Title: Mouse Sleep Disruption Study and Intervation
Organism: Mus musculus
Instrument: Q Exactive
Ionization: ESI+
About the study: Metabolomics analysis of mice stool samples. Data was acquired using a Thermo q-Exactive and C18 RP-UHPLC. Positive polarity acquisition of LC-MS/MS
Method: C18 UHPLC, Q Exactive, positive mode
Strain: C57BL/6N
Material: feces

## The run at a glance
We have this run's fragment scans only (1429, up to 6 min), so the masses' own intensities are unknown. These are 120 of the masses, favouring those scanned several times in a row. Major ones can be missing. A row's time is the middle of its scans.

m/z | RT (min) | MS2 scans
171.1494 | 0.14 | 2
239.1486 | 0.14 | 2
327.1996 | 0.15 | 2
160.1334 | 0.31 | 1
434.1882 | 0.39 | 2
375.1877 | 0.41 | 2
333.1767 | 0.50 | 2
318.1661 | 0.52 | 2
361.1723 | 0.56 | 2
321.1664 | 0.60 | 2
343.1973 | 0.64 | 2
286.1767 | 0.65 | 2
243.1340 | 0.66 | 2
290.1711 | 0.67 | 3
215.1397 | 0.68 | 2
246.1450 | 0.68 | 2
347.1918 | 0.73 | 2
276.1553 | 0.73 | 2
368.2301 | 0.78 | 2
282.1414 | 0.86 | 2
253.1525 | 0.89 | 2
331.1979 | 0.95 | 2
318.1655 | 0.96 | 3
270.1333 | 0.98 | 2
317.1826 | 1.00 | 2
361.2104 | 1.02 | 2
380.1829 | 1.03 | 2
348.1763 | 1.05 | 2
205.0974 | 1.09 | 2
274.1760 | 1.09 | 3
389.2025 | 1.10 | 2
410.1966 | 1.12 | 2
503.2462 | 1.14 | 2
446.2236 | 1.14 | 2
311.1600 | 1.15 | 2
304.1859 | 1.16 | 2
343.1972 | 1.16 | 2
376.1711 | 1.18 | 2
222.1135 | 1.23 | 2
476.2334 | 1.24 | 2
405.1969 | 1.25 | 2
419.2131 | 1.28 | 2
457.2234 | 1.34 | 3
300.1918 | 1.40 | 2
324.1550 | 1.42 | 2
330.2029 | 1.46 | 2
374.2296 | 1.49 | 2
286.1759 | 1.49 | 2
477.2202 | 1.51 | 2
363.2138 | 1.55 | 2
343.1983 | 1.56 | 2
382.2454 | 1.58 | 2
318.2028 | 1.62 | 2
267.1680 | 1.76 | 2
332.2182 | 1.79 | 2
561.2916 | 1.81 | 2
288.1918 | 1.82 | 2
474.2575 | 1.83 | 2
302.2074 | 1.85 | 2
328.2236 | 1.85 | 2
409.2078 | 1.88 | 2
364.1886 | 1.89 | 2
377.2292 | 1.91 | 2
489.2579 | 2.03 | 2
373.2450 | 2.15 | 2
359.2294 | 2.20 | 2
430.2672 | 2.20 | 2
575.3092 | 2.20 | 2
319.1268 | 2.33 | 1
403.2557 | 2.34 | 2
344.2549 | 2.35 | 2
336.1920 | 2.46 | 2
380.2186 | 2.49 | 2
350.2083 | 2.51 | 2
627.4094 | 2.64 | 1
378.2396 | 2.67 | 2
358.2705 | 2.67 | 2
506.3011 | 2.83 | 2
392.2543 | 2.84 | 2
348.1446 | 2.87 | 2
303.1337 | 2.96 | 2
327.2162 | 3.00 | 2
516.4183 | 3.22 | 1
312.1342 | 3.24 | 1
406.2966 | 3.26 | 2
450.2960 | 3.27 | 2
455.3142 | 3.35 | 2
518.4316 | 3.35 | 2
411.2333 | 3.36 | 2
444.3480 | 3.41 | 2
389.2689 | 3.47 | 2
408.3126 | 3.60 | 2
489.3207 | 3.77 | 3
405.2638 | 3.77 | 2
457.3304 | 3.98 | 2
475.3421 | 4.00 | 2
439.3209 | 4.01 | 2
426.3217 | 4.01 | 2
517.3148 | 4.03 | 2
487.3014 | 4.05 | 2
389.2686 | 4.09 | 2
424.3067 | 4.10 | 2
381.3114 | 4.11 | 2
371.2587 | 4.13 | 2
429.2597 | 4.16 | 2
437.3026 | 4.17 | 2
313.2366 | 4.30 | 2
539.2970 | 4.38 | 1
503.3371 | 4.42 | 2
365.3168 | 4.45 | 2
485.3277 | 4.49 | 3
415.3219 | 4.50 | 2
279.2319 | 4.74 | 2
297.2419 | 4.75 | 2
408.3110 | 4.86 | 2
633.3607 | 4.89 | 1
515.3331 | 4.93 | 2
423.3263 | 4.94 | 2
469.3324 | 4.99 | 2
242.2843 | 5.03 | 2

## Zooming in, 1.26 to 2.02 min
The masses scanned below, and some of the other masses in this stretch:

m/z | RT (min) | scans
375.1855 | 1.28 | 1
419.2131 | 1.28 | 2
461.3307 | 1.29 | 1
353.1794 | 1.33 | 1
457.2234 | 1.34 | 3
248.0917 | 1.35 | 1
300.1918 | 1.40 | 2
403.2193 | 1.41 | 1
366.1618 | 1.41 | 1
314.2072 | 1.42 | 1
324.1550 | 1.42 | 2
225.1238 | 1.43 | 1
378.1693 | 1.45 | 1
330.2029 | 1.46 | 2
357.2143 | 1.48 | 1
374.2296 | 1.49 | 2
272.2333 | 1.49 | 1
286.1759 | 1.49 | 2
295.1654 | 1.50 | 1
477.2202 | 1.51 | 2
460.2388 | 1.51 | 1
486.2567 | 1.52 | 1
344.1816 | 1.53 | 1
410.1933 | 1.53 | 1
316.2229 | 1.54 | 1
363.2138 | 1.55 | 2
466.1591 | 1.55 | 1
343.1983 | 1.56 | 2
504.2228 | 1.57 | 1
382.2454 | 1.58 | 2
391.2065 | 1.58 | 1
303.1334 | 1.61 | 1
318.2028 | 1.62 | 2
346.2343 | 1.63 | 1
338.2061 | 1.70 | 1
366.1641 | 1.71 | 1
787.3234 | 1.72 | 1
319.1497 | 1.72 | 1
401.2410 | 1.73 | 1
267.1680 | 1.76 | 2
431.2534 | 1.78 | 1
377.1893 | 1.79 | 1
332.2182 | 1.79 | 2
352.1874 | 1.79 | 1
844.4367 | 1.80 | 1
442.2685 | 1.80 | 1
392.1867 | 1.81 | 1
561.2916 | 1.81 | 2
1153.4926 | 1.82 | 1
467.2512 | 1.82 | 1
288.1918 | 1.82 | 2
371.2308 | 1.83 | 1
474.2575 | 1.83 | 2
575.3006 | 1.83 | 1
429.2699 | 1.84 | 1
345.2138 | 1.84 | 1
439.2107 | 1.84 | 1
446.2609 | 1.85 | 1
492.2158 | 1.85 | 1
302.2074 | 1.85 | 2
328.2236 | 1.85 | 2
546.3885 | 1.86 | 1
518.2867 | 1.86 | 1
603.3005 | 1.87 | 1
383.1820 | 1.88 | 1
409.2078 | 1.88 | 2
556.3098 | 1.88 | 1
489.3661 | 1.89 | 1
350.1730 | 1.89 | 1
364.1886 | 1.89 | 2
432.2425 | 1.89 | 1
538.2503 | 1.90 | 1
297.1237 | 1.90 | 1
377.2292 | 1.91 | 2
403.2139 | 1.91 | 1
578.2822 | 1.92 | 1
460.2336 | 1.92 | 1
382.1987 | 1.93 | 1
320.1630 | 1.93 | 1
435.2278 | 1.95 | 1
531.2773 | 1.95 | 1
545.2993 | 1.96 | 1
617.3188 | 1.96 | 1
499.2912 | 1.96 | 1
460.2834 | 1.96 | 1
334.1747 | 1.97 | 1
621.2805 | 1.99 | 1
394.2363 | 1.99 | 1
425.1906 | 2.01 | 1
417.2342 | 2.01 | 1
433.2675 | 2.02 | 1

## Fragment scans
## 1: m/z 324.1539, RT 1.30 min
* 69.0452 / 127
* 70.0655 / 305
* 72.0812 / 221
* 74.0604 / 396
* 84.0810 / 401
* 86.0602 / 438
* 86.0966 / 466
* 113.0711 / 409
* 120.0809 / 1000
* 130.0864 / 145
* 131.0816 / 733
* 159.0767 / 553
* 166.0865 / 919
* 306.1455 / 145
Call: [M+H]+ of C15H21N3O5; a weak lead is Gly-Thr-Phe, CC(O)C(NC(=O)CN)C(=O)NC(Cc1ccccc1)C(=O)O or something close to it.
Annotated peaks:
  m/z 69.0452 C3H5N2+
  m/z 70.0655 C4H8N+
  m/z 72.0812 C4H10N+
  m/z 74.0604 C3H8NO+
  m/z 84.0810 C5H10N+
  m/z 86.0602 C4H8NO+
  m/z 86.0966 C5H12N+
  m/z 113.0711 C5H9N2O+
  m/z 130.0864 C6H12NO2+
  m/z 131.0816 C5H11N2O2+
  m/z 159.0767 C6H11N2O3+
  m/z 166.0865 C9H12NO2+
  m/z 306.1455 C15H20N3O4+

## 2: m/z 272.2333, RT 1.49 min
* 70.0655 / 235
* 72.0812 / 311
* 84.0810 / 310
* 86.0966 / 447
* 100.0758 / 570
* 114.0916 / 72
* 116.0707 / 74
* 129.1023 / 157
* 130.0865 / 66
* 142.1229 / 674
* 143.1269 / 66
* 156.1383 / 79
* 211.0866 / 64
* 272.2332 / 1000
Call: Ion C14H30N3O2+, likely [M+H]+ of C14H29N3O2; structure open.
Annotated peaks:
  m/z 70.0655 C4H8N+
  m/z 72.0812 C4H10N+
  m/z 84.0810 C5H10N+
  m/z 86.0966 C5H12N+
  m/z 100.0758 C5H10NO+
  m/z 114.0916 C6H12NO+
  m/z 116.0707 C5H10NO2+
  m/z 129.1023 C6H13N2O+
  m/z 130.0865 C6H12NO2+
  m/z 142.1229 C8H16NO+
  m/z 156.1383 C9H18NO+
  m/z 272.2332 C14H30N3O2+ (precursor)

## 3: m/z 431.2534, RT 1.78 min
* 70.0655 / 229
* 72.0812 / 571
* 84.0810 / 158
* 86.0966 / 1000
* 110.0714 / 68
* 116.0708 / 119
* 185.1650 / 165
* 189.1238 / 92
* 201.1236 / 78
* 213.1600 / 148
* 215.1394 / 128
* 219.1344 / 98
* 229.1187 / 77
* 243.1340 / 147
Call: [M+H]+ of C19H34N4O7; a weak lead is CCC(C)C(N)C(=O)NC(C)C(=O)NC(C(=O)NC(CCC(=O)O)C(=O)O)C(C)C or something close to it.
Annotated peaks:
  m/z 70.0655 C4H8N+
  m/z 72.0812 C4H10N+
  m/z 84.0810 C5H10N+
  m/z 86.0966 C5H12N+
  m/z 110.0714 C5H8N3+
  m/z 116.0708 C5H10NO2+
  m/z 185.1650 C10H21N2O+
  m/z 189.1238 C8H17N2O3+
  m/z 201.1236 C9H17N2O3+
  m/z 213.1600 C11H21N2O2+
  m/z 215.1394 C10H19N2O3+
  m/z 219.1344 C9H19N2O4+
  m/z 229.1187 C10H17N2O4+
  m/z 243.1340 C11H19N2O4+

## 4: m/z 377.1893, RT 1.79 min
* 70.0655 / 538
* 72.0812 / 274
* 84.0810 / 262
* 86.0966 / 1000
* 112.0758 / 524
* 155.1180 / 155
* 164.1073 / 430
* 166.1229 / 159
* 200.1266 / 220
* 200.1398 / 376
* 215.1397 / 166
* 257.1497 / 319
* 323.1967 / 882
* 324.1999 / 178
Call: Ion C16H29N2O8+, likely [M+H]+ of C16H28N2O8; structure open.
Annotated peaks:
  m/z 70.0655 C4H8N+
  m/z 72.0812 C4H10N+
  m/z 84.0810 C5H10N+
  m/z 86.0966 C5H12N+
  m/z 112.0758 C6H10NO+
  m/z 155.1180 C8H15N2O+
  m/z 164.1073 C10H14NO+
  m/z 166.1229 C10H16NO+
  m/z 215.1397 C10H19N2O3+
  m/z 257.1497 C12H21N2O4+

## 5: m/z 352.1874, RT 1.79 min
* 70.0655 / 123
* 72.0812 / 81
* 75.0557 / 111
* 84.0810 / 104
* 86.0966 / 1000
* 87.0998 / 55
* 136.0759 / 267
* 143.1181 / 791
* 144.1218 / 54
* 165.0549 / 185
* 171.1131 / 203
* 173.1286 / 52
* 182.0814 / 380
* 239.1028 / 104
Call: Ion C17H26N3O5+, likely [M+H]+ of C17H25N3O5; structure open.
Chance of each structure for C17H25N3O5 [M+H]+:
  Gly-Leu-Tyr, CC(C)CC(NC(=O)CN)C(=O)NC(Cc1ccc(O)cc1)C(=O)O (0.07)
  Gly-Ile-Tyr, CCC(C)C(NC(=O)CN)C(=O)NC(Cc1ccc(O)cc1)C(=O)O (0.06)
  Ile-Gly-Tyr, CCC(C)C(N)C(=O)NCC(=O)NC(Cc1ccc(O)cc1)C(=O)O (0.06)
  Leu-Gly-Tyr, CC(C)CC(N)C(=O)NCC(=O)NC(Cc1ccc(O)cc1)C(=O)O (0.05)
  something else (0.76)
Annotated peaks:
  m/z 70.0655 C4H8N+
  m/z 72.0812 C4H10N+
  m/z 75.0557 C2H7N2O+
  m/z 84.0810 C5H10N+
  m/z 86.0966 C5H12N+
  m/z 136.0759 C8H10NO+
  m/z 143.1181 C7H15N2O+
  m/z 165.0549 C9H9O3+
  m/z 171.1131 C8H15N2O2+
  m/z 173.1286 C8H17N2O2+
  m/z 182.0814 C9H12NO3+
  m/z 239.1028 C11H15N2O4+

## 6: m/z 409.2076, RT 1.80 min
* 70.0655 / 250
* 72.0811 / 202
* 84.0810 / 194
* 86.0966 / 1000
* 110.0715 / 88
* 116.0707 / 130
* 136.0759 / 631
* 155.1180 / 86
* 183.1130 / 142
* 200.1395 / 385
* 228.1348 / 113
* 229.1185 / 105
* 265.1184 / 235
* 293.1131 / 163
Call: Ion C19H29N4O6+, likely [M+H]+ of C19H28N4O6; structure open. This scan alone may not settle the call.
Chance of each structure for C19H28N4O6 [M+H]+:
  Asn-Tyr-Ile, CCC(C)C(NC(=O)C(Cc1ccc(O)cc1)NC(=O)C(N)CC(N)=O)C(=O)O (0.08)
  Asn-Tyr-Leu, CC(C)CC(NC(=O)C(Cc1ccc(O)cc1)NC(=O)C(N)CC(N)=O)C(=O)O (0.06)
  something else (0.86)
Annotated peaks:
  m/z 70.0655 C4H8N+
  m/z 72.0811 C4H10N+
  m/z 84.0810 C5H10N+
  m/z 86.0966 C5H12N+
  m/z 110.0715 C5H8N3+
  m/z 116.0707 C5H10NO2+
  m/z 136.0759 C8H10NO+
  m/z 155.1180 C8H15N2O+
  m/z 183.1130 C9H15N2O2+
  m/z 200.1395 C9H18N3O2+
  m/z 228.1348 C10H18N3O3+
  m/z 229.1185 C10H17N2O4+
  m/z 265.1184 C13H17N2O4+
  m/z 293.1131 C14H17N2O5+

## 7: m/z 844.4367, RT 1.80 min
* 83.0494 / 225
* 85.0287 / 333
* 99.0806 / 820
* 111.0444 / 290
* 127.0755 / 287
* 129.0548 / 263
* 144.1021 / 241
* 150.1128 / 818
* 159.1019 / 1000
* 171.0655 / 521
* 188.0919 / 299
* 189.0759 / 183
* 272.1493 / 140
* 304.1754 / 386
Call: By mass alone: 159.1019 C8H15O3+, 150.1128 C6H16NO3+, 111.0444 C6H7O2+, 85.0287 C4H5O2+, 83.0494 C5H7O+.

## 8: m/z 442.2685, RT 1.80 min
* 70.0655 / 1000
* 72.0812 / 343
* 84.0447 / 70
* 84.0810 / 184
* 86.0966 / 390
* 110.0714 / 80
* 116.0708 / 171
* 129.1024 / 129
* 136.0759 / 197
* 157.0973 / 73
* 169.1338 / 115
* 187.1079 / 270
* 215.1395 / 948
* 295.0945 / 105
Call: Tentative composition C20H36N5O6+. Another ion of the same compound would help confirm this.
Annotated peaks:
  m/z 70.0655 C4H8N+
  m/z 72.0812 C4H10N+
  m/z 84.0447 C4H6NO+
  m/z 84.0810 C5H10N+
  m/z 86.0966 C5H12N+
  m/z 110.0714 C5H8N3+
  m/z 116.0708 C5H10NO2+
  m/z 129.1024 C6H13N2O+
  m/z 136.0759 C8H10NO+
  m/z 157.0973 C7H13N2O2+
  m/z 169.1338 C9H17N2O+
  m/z 187.1079 C8H15N2O3+
  m/z 215.1395 C10H19N2O3+

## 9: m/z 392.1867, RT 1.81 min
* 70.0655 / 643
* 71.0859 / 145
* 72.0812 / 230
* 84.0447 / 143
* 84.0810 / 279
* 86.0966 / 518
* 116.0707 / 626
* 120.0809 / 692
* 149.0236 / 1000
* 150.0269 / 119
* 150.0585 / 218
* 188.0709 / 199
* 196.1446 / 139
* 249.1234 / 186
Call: [M+H]+ of C16H29N3O6S; a weak lead is Glu-Leu-Met, CSCCC(NC(=O)C(CC(C)C)NC(=O)C(N)CCC(=O)O)C(=O)O or something close to it. This scan alone may not settle the call.
Chance of each structure for C16H29N3O6S [M+H]+:
  Glu-Leu-Met, CSCCC(NC(=O)C(CC(C)C)NC(=O)C(N)CCC(=O)O)C(=O)O (0.33)
  something else (0.67)
Annotated peaks:
  m/z 70.0655 C4H8N+
  m/z 71.0859 C5H11+
  m/z 72.0812 C4H10N+
  m/z 84.0447 C4H6NO+
  m/z 84.0810 C5H10N+
  m/z 86.0966 C5H12N+
  m/z 116.0707 C5H10NO2+
  m/z 149.0236 C8H5O3+
  m/z 150.0585 C5H12NO2S+
  m/z 188.0709 C11H10NO2+
  m/z 196.1446 C10H18N3O+
  m/z 249.1234 C13H17N2O3+

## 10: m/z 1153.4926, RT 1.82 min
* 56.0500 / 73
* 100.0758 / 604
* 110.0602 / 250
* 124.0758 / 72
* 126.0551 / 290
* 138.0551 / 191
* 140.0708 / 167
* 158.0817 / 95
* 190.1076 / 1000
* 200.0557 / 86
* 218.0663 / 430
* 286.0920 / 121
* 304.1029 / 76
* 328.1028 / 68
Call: By mass alone: 158.0817 C7H12NO3+, 56.0500 C3H6N+.

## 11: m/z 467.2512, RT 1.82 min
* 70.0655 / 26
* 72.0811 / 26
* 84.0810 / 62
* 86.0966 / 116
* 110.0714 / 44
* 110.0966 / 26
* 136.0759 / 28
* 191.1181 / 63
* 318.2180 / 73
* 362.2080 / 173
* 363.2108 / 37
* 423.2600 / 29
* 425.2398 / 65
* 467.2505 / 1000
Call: Tentative composition C22H35N4O7+.
Annotated peaks:
  m/z 70.0655 C4H8N+
  m/z 72.0811 C4H10N+
  m/z 84.0810 C5H10N+
  m/z 86.0966 C5H12N+
  m/z 110.0714 C5H8N3+
  m/z 110.0966 C7H12N+
  m/z 136.0759 C8H10NO+
  m/z 191.1181 C11H15N2O+
  m/z 318.2180 C18H28N3O2+
  m/z 362.2080 C19H28N3O4+
  m/z 423.2600 C21H35N4O5+
  m/z 425.2398 C20H33N4O6+
  m/z 467.2505 C22H35N4O7+ (precursor)

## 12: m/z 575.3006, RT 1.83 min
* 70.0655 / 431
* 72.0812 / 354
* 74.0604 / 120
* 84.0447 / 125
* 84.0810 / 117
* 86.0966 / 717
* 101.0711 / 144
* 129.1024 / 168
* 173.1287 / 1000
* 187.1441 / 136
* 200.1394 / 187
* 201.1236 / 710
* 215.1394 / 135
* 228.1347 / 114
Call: Ion C24H43N6O10+, likely [M+H]+ of C24H42N6O10; structure open. This scan alone may not settle the call.
Annotated peaks:
  m/z 70.0655 C4H8N+
  m/z 72.0812 C4H10N+
  m/z 74.0604 C3H8NO+
  m/z 84.0447 C4H6NO+
  m/z 84.0810 C5H10N+
  m/z 86.0966 C5H12N+
  m/z 101.0711 C4H9N2O+
  m/z 129.1024 C6H13N2O+
  m/z 173.1287 C8H17N2O2+
  m/z 187.1441 C9H19N2O2+
  m/z 200.1394 C9H18N3O2+
  m/z 201.1236 C9H17N2O3+
  m/z 215.1394 C10H19N2O3+
  m/z 228.1347 C10H18N3O3+

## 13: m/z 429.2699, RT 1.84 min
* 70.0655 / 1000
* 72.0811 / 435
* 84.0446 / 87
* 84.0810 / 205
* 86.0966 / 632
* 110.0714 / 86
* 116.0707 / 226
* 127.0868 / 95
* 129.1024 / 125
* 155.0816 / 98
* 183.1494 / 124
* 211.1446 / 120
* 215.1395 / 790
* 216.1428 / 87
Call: Tentative composition C20H37N4O6+.
Annotated peaks:
  m/z 70.0655 C4H8N+
  m/z 72.0811 C4H10N+
  m/z 84.0446 C4H6NO+
  m/z 84.0810 C5H10N+
  m/z 86.0966 C5H12N+
  m/z 110.0714 C5H8N3+
  m/z 116.0707 C5H10NO2+
  m/z 127.0868 C6H11N2O+
  m/z 129.1024 C6H13N2O+
  m/z 155.0816 C7H11N2O2+
  m/z 183.1494 C10H19N2O+
  m/z 211.1446 C11H19N2O2+
  m/z 215.1395 C10H19N2O3+

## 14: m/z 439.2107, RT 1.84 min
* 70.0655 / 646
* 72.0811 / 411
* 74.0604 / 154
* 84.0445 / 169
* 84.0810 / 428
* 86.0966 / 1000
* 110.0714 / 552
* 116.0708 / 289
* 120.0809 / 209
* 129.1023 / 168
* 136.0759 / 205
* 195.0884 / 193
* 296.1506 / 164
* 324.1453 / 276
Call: By mass alone: 116.0708 C5H10NO2+, 86.0966 C5H12N+, 84.0810 C5H10N+, 84.0445 C4H6NO+, 74.0604 C3H8NO+, 72.0811 C4H10N+, 70.0655 C4H8N+.

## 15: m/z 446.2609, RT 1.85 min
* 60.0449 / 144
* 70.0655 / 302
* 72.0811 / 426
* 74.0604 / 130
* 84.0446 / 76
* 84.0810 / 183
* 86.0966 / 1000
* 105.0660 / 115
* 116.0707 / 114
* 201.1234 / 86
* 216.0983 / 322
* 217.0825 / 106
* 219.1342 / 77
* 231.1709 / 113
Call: Tentative composition C19H36N5O7+.
Annotated peaks:
  m/z 60.0449 C2H6NO+
  m/z 70.0655 C4H8N+
  m/z 72.0811 C4H10N+
  m/z 74.0604 C3H8NO+
  m/z 84.0446 C4H6NO+
  m/z 84.0810 C5H10N+
  m/z 86.0966 C5H12N+
  m/z 105.0660 C3H9N2O2+
  m/z 116.0707 C5H10NO2+
  m/z 201.1234 C9H17N2O3+
  m/z 216.0983 C8H14N3O4+
  m/z 217.0825 C8H13N2O5+
  m/z 219.1342 C9H19N2O4+
  m/z 231.1709 C11H23N2O3+

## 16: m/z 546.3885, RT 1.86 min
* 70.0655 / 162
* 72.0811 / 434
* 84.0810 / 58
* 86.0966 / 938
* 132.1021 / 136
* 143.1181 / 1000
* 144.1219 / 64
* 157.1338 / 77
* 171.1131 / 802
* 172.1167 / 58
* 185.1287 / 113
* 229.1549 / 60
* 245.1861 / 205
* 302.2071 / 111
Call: By mass alone: 86.0966 C5H12N+, 84.0810 C5H10N+, 72.0811 C4H10N+, 70.0655 C4H8N+.

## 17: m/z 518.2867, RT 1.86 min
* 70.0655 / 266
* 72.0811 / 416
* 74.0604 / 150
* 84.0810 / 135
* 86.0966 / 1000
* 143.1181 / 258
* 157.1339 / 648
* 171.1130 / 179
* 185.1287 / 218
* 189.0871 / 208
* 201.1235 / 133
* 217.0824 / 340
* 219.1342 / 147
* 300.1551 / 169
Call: By mass alone: 157.1339 C8H17N2O+, 86.0966 C5H12N+, 84.0810 C5H10N+, 74.0604 C3H8NO+, 72.0811 C4H10N+, 70.0655 C4H8N+. Formula candidates: C27H40N3O7+, score 0.14.

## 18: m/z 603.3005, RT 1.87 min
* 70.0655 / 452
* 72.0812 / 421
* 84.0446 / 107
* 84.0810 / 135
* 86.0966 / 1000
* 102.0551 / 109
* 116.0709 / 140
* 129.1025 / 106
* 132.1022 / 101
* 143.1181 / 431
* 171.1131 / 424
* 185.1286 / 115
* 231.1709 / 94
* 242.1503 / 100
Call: Tentative composition C25H43N6O11+.
Annotated peaks:
  m/z 70.0655 C4H8N+
  m/z 72.0812 C4H10N+
  m/z 84.0446 C4H6NO+
  m/z 84.0810 C5H10N+
  m/z 86.0966 C5H12N+
  m/z 102.0551 C4H8NO2+
  m/z 116.0709 C5H10NO2+
  m/z 129.1025 C6H13N2O+
  m/z 132.1022 C6H14NO2+
  m/z 143.1181 C7H15N2O+
  m/z 171.1131 C8H15N2O2+
  m/z 185.1286 C9H17N2O2+
  m/z 231.1709 C11H23N2O3+
  m/z 242.1503 C11H20N3O3+

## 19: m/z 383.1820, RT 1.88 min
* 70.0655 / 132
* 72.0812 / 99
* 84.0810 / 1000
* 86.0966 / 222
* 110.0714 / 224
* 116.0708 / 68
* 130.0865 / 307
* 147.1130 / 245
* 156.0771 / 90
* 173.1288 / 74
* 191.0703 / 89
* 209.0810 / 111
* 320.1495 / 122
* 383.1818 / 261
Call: Tentative composition C18H27N2O7+.
Annotated peaks:
  m/z 70.0655 C4H8N+
  m/z 72.0812 C4H10N+
  m/z 84.0810 C5H10N+
  m/z 86.0966 C5H12N+
  m/z 116.0708 C5H10NO2+
  m/z 130.0865 C6H12NO2+
  m/z 147.1130 C6H15N2O2+
  m/z 173.1288 C8H17N2O2+
  m/z 191.0703 C11H11O3+
  m/z 209.0810 C11H13O4+
  m/z 320.1495 C17H22NO5+
  m/z 383.1818 C18H27N2O7+ (precursor)

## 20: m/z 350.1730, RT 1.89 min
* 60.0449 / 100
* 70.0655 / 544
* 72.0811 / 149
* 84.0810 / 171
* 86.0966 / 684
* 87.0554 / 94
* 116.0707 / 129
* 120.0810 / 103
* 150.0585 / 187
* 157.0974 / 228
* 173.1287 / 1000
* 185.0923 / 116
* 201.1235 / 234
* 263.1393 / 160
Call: Ion C14H28N3O5S+, likely [M+H]+ of C14H27N3O5S; structure open.
Annotated peaks:
  m/z 60.0449 C2H6NO+
  m/z 70.0655 C4H8N+
  m/z 72.0811 C4H10N+
  m/z 84.0810 C5H10N+
  m/z 86.0966 C5H12N+
  m/z 87.0554 C3H7N2O+
  m/z 116.0707 C5H10NO2+
  m/z 150.0585 C5H12NO2S+
  m/z 157.0974 C7H13N2O2+
  m/z 173.1287 C8H17N2O2+
  m/z 185.0923 C8H13N2O3+
  m/z 201.1235 C9H17N2O3+
  m/z 263.1393 C14H19N2O3+

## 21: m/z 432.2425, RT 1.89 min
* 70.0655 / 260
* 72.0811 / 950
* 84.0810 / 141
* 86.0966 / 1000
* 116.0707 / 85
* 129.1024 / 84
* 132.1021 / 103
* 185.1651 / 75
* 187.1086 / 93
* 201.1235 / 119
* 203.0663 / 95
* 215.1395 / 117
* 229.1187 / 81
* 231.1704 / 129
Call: Tentative composition C18H34N5O7+. This scan alone may not settle the call.
Annotated peaks:
  m/z 70.0655 C4H8N+
  m/z 72.0811 C4H10N+
  m/z 84.0810 C5H10N+
  m/z 86.0966 C5H12N+
  m/z 116.0707 C5H10NO2+
  m/z 129.1024 C6H13N2O+
  m/z 132.1021 C6H14NO2+
  m/z 185.1651 C10H21N2O+
  m/z 187.1086 C8H15N2O3+
  m/z 201.1235 C9H17N2O3+
  m/z 203.0663 C7H11N2O5+
  m/z 215.1395 C10H19N2O3+
  m/z 229.1187 C10H17N2O4+
  m/z 231.1704 C11H23N2O3+

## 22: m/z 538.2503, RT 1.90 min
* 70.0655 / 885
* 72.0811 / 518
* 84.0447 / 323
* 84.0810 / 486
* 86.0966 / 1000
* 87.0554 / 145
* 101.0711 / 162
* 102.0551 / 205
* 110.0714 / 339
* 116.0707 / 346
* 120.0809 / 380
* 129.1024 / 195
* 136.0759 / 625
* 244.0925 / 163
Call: Ion C24H36N5O9+, likely [M+H]+ of C24H35N5O9; structure open. This scan alone may not settle the call.
Chance of each structure for C24H35N5O9 [M+H]+:
  CC(C)C(NC(=O)C(CCC(=O)O)NC(=O)C(Cc1ccc(O)cc1)NC(=O)C(N)CCC(N)=O)C(=O)O (in silico) (0.17)
  something else (0.83)
Annotated peaks:
  m/z 70.0655 C4H8N+
  m/z 72.0811 C4H10N+
  m/z 84.0447 C4H6NO+
  m/z 84.0810 C5H10N+
  m/z 86.0966 C5H12N+
  m/z 87.0554 C3H7N2O+
  m/z 101.0711 C4H9N2O+
  m/z 102.0551 C4H8NO2+
  m/z 110.0714 C5H8N3+
  m/z 116.0707 C5H10NO2+
  m/z 129.1024 C6H13N2O+
  m/z 136.0759 C8H10NO+
  m/z 244.0925 C9H14N3O5+

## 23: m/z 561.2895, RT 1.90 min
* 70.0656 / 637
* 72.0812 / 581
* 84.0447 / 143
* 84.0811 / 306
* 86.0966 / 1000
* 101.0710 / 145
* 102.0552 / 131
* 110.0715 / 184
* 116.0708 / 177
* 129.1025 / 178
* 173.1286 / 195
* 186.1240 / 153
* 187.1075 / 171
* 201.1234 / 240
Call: Ion C23H41N6O10+, likely [M+H]+ of C23H40N6O10; structure open. This scan alone may not settle the call.
Annotated peaks:
  m/z 70.0656 C4H8N+
  m/z 72.0812 C4H10N+
  m/z 84.0447 C4H6NO+
  m/z 84.0811 C5H10N+
  m/z 86.0966 C5H12N+
  m/z 101.0710 C4H9N2O+
  m/z 102.0552 C4H8NO2+
  m/z 110.0715 C5H8N3+
  m/z 116.0708 C5H10NO2+
  m/z 129.1025 C6H13N2O+
  m/z 173.1286 C8H17N2O2+
  m/z 186.1240 C8H16N3O2+
  m/z 187.1075 C8H15N2O3+
  m/z 201.1234 C9H17N2O3+

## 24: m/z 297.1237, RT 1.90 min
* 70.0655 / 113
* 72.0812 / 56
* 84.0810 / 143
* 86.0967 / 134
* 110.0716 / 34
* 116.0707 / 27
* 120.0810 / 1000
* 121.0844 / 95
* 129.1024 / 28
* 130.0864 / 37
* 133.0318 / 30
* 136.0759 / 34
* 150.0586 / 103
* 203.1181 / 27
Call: By mass alone: 86.0967 C5H12N+, 84.0810 C5H10N+, 72.0812 C4H10N+, 70.0655 C4H8N+.

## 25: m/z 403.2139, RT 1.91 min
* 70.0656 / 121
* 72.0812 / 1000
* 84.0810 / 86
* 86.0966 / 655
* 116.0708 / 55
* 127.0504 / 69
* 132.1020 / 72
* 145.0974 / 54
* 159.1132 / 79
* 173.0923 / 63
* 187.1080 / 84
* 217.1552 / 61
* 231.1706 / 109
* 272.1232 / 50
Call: By mass alone: 173.0923 C7H13N2O3+, 145.0974 C6H13N2O2+, 127.0504 C5H7N2O2+, 116.0708 C5H10NO2+, 86.0966 C5H12N+, 84.0810 C5H10N+, 72.0812 C4H10N+, 70.0656 C4H8N+.

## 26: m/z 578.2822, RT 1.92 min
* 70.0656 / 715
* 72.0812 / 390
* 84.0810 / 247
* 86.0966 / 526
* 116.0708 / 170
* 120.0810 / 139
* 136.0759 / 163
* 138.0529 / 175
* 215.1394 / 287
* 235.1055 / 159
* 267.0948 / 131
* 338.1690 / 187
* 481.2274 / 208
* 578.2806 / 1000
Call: Ion C25H41N5NaO9+, likely [M+Na]+ of C25H41N5O9; structure open. This scan alone may not settle the call.
Annotated peaks:
  m/z 70.0656 C4H8N+
  m/z 72.0812 C4H10N+
  m/z 84.0810 C5H10N+
  m/z 86.0966 C5H12N+
  m/z 116.0708 C5H10NO2+
  m/z 136.0759 C8H10NO+
  m/z 138.0529 C5H9NNaO2+
  m/z 215.1394 C10H19N2O3+
  m/z 235.1055 C10H16N2NaO3+
  m/z 578.2806 C25H41N5NaO9+ (precursor)

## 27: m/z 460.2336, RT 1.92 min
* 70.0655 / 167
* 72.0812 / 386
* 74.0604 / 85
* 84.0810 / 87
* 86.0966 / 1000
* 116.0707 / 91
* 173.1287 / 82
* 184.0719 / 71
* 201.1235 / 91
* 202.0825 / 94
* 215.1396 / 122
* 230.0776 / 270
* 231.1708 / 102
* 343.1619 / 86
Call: By mass alone: 116.0707 C5H10NO2+, 86.0966 C5H12N+, 84.0810 C5H10N+, 74.0604 C3H8NO+, 72.0812 C4H10N+, 70.0655 C4H8N+.

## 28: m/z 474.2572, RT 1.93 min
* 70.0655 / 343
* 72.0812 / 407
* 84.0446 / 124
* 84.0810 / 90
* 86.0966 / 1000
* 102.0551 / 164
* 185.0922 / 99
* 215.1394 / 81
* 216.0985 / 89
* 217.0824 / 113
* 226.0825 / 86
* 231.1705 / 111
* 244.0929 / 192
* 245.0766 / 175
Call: Ion C20H36N5O8+, likely [M+H]+ of C20H35N5O8; structure open. This scan alone may not settle the call.
Annotated peaks:
  m/z 70.0655 C4H8N+
  m/z 72.0812 C4H10N+
  m/z 84.0446 C4H6NO+
  m/z 84.0810 C5H10N+
  m/z 86.0966 C5H12N+
  m/z 102.0551 C4H8NO2+
  m/z 185.0922 C8H13N2O3+
  m/z 215.1394 C10H19N2O3+
  m/z 216.0985 C8H14N3O4+
  m/z 217.0824 C8H13N2O5+
  m/z 226.0825 C9H12N3O4+
  m/z 231.1705 C11H23N2O3+
  m/z 244.0929 C9H14N3O5+
  m/z 245.0766 C9H13N2O6+

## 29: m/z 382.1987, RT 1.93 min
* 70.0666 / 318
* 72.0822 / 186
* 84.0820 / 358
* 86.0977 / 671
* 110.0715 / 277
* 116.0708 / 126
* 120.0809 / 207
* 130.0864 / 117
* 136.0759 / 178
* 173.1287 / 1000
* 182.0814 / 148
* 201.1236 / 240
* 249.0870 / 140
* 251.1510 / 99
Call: Ion C18H28N3O6+, likely [M+H]+ of C18H27N3O6; structure open. Class: Polypeptides.
Annotated peaks:
  m/z 110.0715 C5H8N3+
  m/z 116.0708 C5H10NO2+
  m/z 130.0864 C6H12NO2+
  m/z 136.0759 C8H10NO+
  m/z 173.1287 C8H17N2O2+
  m/z 182.0814 C9H12NO3+
  m/z 201.1236 C9H17N2O3+
  m/z 249.0870 C12H13N2O4+

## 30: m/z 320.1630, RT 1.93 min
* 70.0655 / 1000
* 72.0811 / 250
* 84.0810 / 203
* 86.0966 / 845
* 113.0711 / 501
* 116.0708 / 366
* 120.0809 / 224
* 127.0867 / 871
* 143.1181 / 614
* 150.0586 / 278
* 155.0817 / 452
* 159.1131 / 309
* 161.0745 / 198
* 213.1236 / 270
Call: Tentative composition C16H22N3O4+.
Chance of each structure for C16H21N3O4 [M+H]+:
  Pro-Gly-Phe, O=C(CNC(=O)C1CCCN1)NC(Cc1ccccc1)C(=O)O (0.13)
  Phe-Pro-Gly, NC(Cc1ccccc1)C(=O)N1CCCC1C(=O)NCC(=O)O (0.08)
  Gly-Pro-Phe, NCC(=O)N1CCCC1C(=O)NC(Cc1ccccc1)C(=O)O (0.06)
  something else (0.73)
Annotated peaks:
  m/z 70.0655 C4H8N+
  m/z 72.0811 C4H10N+
  m/z 84.0810 C5H10N+
  m/z 86.0966 C5H12N+
  m/z 113.0711 C5H9N2O+
  m/z 116.0708 C5H10NO2+
  m/z 127.0867 C6H11N2O+
  m/z 143.1181 C7H15N2O+
  m/z 155.0817 C7H11N2O2+
  m/z 159.1131 C7H15N2O2+
  m/z 213.1236 C10H17N2O3+

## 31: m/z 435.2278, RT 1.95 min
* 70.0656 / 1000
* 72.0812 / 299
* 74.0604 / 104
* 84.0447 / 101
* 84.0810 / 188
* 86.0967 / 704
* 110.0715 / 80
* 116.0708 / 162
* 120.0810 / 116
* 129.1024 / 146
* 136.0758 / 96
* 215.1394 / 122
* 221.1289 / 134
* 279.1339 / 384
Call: By mass alone: 116.0708 C5H10NO2+, 86.0967 C5H12N+, 84.0810 C5H10N+, 84.0447 C4H6NO+, 74.0604 C3H8NO+, 72.0812 C4H10N+, 70.0656 C4H8N+. Formula candidates: C26H31N2O4+, score 0.42.

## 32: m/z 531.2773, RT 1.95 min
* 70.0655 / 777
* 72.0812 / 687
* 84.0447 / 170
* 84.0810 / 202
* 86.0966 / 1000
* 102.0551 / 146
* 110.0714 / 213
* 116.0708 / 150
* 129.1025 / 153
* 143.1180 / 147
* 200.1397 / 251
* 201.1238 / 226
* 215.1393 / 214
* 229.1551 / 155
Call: By mass alone: 116.0708 C5H10NO2+, 102.0551 C4H8NO2+, 86.0966 C5H12N+, 84.0810 C5H10N+, 84.0447 C4H6NO+, 72.0812 C4H10N+, 70.0655 C4H8N+.

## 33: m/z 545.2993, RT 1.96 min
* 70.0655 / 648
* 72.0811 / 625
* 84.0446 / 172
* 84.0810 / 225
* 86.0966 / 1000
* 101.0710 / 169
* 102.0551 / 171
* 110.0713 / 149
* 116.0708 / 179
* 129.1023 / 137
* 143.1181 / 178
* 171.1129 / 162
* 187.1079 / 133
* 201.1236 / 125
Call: By mass alone: 116.0708 C5H10NO2+, 102.0551 C4H8NO2+, 101.0710 C4H9N2O+, 86.0966 C5H12N+, 84.0810 C5H10N+, 84.0446 C4H6NO+, 72.0811 C4H10N+, 70.0655 C4H8N+.

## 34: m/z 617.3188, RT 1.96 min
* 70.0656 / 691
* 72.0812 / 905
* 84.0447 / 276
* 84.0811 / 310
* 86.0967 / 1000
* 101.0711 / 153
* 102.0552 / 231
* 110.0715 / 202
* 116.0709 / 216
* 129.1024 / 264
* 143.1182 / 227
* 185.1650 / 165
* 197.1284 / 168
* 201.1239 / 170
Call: By mass alone: 116.0709 C5H10NO2+, 102.0552 C4H8NO2+, 101.0711 C4H9N2O+, 86.0967 C5H12N+, 84.0811 C5H10N+, 84.0447 C4H6NO+, 72.0812 C4H10N+, 70.0656 C4H8N+.

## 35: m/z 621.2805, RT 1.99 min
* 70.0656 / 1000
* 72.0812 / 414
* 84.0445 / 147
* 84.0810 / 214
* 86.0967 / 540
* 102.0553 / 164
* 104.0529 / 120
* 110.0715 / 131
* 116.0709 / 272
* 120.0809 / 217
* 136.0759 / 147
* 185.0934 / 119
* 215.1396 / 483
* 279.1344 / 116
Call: By mass alone: 116.0709 C5H10NO2+, 102.0553 C4H8NO2+, 86.0967 C5H12N+, 84.0810 C5H10N+, 84.0445 C4H6NO+, 72.0812 C4H10N+, 70.0656 C4H8N+.

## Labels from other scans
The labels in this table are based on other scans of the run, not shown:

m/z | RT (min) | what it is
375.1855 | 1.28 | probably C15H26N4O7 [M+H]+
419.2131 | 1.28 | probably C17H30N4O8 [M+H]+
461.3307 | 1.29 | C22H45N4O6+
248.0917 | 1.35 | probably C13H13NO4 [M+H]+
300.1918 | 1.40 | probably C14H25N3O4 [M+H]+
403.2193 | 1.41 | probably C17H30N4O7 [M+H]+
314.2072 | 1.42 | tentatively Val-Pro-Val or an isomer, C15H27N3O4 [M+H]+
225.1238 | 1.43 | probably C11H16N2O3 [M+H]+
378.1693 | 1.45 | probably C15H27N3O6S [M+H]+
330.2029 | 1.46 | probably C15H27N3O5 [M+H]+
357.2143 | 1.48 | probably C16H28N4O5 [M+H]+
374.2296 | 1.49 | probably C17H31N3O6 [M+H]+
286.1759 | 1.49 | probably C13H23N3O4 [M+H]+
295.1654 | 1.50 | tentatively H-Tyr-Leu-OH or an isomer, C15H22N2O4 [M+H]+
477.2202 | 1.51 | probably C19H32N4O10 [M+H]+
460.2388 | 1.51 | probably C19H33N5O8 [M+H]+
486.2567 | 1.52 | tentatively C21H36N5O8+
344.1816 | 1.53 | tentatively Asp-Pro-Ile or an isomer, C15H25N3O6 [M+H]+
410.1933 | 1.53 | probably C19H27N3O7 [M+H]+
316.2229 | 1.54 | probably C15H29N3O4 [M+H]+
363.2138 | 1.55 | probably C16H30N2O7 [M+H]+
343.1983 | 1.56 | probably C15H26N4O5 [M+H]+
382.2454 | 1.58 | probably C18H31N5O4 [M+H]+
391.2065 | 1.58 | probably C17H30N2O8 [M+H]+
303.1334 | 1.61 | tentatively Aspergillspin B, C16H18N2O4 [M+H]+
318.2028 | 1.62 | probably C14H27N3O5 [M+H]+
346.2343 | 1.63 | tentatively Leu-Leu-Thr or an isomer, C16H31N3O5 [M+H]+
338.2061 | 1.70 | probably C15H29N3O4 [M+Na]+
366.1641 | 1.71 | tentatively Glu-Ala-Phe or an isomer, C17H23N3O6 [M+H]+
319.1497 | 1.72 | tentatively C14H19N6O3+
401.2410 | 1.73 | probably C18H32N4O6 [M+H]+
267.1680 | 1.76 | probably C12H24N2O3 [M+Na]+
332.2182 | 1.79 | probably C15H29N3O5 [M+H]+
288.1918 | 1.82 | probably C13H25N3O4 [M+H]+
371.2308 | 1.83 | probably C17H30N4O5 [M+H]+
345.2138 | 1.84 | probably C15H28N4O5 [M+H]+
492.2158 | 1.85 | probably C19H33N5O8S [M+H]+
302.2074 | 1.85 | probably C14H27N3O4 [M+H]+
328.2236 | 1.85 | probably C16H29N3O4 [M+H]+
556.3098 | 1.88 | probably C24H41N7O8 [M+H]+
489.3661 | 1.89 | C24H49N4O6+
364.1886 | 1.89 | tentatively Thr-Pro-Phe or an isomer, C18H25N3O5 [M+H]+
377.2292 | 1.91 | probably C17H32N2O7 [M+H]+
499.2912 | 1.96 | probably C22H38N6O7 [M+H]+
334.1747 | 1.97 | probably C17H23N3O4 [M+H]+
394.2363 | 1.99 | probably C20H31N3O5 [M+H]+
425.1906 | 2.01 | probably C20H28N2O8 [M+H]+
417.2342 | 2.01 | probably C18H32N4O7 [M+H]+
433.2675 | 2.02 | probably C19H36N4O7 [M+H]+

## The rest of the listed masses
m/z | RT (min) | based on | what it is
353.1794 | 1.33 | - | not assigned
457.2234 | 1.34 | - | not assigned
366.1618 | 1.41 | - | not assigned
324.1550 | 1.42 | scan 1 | tentatively Gly-Thr-Phe or an isomer, C15H21N3O5 [M+H]+
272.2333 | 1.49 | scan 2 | probably C14H29N3O2 [M+H]+
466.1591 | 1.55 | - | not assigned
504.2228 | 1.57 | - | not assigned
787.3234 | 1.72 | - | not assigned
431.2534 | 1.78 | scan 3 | tentatively CCC(C)C(N)C(=O)NC(C)C(=O)NC(C(=O)NC(CCC(=O)O)C(=O)O)C(C)C or an isomer, C19H34N4O7 [M+H]+
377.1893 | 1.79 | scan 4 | probably C16H28N2O8 [M+H]+
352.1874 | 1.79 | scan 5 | probably C17H25N3O5 [M+H]+
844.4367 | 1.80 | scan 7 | not assigned
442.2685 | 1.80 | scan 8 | tentatively C20H36N5O6+
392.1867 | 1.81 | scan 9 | tentatively Glu-Leu-Met or an isomer, C16H29N3O6S [M+H]+
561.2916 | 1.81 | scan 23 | probably C23H40N6O10 [M+H]+
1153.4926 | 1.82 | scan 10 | not assigned
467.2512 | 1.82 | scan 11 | tentatively C22H35N4O7+
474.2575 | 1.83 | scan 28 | probably C20H35N5O8 [M+H]+
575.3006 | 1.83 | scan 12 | probably C24H42N6O10 [M+H]+
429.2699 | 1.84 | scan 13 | tentatively C20H37N4O6+
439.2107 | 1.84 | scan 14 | not assigned
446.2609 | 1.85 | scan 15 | tentatively C19H36N5O7+
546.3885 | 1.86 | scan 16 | not assigned
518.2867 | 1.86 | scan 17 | not assigned
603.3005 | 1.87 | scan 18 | tentatively C25H43N6O11+
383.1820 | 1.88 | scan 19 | tentatively C18H27N2O7+
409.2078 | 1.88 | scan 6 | probably C19H28N4O6 [M+H]+
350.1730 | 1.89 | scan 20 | probably C14H27N3O5S [M+H]+
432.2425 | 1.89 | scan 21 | tentatively C18H34N5O7+
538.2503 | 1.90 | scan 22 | probably C24H35N5O9 [M+H]+
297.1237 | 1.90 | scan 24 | not assigned
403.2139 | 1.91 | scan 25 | not assigned
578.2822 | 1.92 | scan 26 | probably C25H41N5O9 [M+Na]+
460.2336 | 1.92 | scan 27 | not assigned
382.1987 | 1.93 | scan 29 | probably C18H27N3O6 [M+H]+
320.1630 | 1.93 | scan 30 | tentatively C16H22N3O4+
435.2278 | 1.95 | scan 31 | not assigned
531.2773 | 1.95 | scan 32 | not assigned
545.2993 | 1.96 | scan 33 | not assigned
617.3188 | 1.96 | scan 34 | not assigned
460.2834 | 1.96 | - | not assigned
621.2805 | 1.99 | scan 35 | not assigned